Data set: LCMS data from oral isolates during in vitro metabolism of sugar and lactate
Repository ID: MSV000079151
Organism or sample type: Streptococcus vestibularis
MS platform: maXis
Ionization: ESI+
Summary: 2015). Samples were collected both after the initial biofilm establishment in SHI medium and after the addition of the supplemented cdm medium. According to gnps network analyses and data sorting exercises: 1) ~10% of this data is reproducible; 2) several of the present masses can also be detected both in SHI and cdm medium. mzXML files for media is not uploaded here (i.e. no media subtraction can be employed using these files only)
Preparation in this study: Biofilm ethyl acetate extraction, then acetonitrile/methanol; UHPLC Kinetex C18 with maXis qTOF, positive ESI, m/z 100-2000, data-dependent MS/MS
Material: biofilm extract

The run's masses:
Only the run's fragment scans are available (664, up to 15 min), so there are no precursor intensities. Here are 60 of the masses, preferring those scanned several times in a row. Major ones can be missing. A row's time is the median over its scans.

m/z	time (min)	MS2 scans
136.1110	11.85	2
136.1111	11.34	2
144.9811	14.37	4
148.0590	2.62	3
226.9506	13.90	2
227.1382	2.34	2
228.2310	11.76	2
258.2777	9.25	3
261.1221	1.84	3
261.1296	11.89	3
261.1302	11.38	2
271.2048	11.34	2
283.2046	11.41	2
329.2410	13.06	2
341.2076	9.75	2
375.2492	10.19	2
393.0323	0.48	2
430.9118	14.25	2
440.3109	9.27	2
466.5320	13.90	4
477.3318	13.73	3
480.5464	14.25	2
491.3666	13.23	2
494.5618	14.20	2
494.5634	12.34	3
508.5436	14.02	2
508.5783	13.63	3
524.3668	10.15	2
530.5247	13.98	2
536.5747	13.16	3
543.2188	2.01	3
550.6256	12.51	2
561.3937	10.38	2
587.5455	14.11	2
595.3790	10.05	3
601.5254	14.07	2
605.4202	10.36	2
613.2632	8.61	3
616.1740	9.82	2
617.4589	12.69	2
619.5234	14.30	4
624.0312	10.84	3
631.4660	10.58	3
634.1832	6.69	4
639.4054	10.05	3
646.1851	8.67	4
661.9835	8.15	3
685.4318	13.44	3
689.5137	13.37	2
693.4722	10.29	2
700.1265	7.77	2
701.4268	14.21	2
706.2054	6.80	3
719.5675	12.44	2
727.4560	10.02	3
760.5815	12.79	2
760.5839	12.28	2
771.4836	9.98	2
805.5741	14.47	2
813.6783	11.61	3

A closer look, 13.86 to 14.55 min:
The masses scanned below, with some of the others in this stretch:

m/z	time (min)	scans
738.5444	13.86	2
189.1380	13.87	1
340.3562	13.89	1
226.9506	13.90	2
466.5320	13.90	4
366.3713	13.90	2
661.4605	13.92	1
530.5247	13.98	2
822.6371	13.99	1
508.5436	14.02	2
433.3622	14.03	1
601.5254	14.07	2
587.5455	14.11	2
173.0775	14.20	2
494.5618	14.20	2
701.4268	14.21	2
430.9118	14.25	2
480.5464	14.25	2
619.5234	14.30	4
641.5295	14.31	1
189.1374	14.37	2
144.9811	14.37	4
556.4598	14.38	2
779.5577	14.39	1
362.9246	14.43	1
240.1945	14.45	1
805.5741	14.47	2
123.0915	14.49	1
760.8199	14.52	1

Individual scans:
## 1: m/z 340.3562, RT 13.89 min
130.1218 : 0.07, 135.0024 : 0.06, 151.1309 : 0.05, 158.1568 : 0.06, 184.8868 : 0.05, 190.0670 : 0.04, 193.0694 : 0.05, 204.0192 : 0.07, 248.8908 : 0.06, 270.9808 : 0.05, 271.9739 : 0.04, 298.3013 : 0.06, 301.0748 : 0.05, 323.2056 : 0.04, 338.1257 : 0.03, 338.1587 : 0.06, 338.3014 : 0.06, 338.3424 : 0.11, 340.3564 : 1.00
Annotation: Tentative composition C22H46NO+. A better scan would help confirm this.

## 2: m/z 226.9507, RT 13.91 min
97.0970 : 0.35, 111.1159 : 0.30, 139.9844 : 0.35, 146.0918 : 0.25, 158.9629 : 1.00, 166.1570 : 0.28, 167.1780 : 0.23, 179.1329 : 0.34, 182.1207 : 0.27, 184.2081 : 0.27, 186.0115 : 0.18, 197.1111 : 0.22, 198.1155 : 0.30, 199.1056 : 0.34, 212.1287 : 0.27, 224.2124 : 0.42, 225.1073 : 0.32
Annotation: No annotation.

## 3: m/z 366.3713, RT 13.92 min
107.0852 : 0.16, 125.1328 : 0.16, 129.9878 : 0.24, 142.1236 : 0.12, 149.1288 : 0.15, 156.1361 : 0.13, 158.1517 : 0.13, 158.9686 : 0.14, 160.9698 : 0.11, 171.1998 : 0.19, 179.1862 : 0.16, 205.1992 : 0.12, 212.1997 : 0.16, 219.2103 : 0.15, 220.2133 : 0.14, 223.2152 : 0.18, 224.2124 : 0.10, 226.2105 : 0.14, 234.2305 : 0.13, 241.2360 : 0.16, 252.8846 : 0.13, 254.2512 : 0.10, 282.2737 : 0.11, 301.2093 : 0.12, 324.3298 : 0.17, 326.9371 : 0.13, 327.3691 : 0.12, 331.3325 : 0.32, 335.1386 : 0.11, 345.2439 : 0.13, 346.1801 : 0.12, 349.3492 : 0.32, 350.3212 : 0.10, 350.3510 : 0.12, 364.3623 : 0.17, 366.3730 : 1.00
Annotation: Tentative composition C24H48NO+. A better scan would help confirm this.

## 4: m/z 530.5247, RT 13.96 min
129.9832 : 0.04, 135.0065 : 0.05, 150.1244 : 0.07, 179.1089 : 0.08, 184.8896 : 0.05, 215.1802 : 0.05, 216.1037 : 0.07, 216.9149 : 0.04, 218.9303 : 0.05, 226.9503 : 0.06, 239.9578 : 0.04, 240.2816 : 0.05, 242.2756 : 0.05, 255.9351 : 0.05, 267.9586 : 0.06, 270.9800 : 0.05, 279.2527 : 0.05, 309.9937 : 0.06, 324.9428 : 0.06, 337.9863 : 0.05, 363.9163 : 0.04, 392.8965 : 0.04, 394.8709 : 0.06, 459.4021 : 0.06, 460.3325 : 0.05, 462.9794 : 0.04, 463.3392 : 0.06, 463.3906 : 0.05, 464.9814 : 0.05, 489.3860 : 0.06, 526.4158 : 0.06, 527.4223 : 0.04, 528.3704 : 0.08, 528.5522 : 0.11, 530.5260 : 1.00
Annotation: Tentative composition C34H69NNaO+. This ion alone may not settle the call.

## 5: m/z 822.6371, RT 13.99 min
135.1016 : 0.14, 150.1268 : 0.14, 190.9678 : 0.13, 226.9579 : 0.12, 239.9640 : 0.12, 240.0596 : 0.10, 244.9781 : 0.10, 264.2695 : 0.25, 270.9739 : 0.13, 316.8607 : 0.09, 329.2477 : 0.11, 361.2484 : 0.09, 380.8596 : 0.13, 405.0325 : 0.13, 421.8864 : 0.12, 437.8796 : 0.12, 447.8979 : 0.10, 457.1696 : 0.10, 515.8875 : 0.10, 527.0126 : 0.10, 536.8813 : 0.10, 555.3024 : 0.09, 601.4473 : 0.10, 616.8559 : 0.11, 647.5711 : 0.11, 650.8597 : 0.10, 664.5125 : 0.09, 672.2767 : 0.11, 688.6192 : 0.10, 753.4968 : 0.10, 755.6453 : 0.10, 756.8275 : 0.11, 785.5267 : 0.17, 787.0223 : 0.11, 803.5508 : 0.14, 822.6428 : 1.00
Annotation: Tentative composition C46H89NNaO9+. This ion alone may not settle the call.

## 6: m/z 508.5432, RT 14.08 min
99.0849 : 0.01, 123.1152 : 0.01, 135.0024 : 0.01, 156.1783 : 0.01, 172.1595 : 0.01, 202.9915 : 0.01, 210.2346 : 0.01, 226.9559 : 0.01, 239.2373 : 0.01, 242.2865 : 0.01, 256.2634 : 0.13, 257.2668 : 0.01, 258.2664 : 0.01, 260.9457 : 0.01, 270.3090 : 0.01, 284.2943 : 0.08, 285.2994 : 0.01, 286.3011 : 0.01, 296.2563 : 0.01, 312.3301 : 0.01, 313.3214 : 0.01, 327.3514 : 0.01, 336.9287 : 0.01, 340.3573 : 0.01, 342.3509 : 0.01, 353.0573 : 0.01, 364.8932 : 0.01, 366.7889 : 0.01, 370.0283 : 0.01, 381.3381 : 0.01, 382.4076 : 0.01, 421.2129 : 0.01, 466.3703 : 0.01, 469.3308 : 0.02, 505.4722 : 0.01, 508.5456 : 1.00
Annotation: Tentative composition C34H70NO+.
Structure candidates for C34H69NO [M+H]+, most likely first:
  N-octadecylhexadecanamide, CCCCCCCCCCCCCCCCCCNC(=O)CCCCCCCCCCCCCCC, p=0.40
  N-hexadecyloctadecanamide, CCCCCCCCCCCCCCCCCC(=O)NCCCCCCCCCCCCCCCC, p=0.16
  none of these, p=0.44
Peaks:
  123.1152 C9H15+
  239.2373 C16H31O+
  242.2865 C16H36N+
  256.2634 C16H34NO+
  284.2943 C18H38NO+
  340.3573 C22H46NO+ loss of C12H24
  382.4076 C25H52NO+ loss of C9H18
  508.5456 precursor

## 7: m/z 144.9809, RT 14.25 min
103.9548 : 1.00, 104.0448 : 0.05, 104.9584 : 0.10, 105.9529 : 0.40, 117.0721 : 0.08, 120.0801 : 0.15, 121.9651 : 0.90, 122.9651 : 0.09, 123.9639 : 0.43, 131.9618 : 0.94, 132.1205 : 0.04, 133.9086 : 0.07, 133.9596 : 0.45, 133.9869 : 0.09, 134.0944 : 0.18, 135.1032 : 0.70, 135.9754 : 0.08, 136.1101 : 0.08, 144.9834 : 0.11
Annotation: Reads as inorganic or metal-containing ion.

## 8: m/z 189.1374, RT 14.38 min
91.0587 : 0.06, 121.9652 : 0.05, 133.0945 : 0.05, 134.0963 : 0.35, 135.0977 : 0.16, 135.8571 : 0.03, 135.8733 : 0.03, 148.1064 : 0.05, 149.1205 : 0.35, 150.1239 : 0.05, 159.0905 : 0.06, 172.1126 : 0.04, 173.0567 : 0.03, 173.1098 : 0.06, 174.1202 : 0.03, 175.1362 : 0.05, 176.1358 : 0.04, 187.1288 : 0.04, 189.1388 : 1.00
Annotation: The ion is C12H17N2+. A better scan would help confirm this.
Peaks:
  134.0963 C9H12N+ loss of C3H5N
  159.0905 C10H11N2+ loss of C2H6
  172.1126 C12H14N+ loss of NH3
  189.1388 precursor

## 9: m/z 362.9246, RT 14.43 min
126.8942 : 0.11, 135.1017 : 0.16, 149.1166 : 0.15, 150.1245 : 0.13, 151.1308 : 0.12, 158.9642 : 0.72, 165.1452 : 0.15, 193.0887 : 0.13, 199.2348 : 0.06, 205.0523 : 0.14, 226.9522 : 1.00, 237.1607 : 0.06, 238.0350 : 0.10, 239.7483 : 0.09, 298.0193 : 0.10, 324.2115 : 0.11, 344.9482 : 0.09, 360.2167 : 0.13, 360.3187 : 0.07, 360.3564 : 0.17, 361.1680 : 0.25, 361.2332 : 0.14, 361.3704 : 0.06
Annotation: Reads as salt cluster ion. A better scan would help confirm this.

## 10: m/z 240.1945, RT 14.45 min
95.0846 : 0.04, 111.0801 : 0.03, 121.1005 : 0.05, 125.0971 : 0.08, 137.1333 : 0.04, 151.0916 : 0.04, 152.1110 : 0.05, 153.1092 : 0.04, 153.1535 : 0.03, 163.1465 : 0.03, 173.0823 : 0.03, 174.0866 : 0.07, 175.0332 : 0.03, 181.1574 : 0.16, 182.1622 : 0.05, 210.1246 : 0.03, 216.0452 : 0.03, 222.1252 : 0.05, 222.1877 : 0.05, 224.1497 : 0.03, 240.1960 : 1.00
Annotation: Tentative composition C14H26NO2+. A better scan would help confirm this.

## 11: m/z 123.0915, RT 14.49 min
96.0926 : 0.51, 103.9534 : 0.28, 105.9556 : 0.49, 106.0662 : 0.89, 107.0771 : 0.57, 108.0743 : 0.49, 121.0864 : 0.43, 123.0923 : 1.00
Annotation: The ion is C7H11N2+. A better scan would help confirm this.

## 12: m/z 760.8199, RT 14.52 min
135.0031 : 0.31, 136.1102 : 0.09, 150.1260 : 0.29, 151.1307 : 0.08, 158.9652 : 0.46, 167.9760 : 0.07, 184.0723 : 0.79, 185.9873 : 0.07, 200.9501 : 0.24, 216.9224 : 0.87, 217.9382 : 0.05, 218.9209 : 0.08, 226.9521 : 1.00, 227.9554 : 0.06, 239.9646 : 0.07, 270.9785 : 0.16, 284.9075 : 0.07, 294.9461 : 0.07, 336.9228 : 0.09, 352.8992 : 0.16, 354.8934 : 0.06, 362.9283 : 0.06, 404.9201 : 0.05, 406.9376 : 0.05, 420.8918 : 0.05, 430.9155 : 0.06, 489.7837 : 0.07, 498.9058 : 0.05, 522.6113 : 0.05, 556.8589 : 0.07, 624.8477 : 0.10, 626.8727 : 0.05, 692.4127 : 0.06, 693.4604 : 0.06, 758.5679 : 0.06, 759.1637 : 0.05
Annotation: Probably not a sample metabolite as such: salt cluster ion, C10H10O20ClNa12+.

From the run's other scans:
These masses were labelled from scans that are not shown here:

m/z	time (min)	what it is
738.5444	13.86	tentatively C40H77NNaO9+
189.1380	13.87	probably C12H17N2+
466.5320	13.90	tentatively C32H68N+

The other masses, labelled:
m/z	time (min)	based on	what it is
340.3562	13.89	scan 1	tentatively C22H46NO+
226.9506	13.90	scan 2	not assigned
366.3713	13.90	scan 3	tentatively C24H48NO+
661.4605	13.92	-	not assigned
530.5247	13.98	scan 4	tentatively C34H69NNaO+
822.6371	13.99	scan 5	tentatively C46H89NNaO9+
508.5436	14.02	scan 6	tentatively C34H70NO+
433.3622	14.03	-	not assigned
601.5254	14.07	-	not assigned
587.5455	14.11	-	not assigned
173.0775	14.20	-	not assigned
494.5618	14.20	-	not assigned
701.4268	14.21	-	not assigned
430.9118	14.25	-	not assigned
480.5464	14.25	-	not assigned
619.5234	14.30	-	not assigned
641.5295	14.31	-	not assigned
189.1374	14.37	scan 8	probably C12H17N2+
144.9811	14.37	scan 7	probably an inorganic or metal-containing ion
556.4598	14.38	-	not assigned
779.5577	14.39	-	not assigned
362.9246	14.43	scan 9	probably a salt cluster ion
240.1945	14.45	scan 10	tentatively C14H26NO2+
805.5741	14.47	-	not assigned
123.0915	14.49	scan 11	probably C7H11N2+
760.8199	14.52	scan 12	probably a salt cluster ion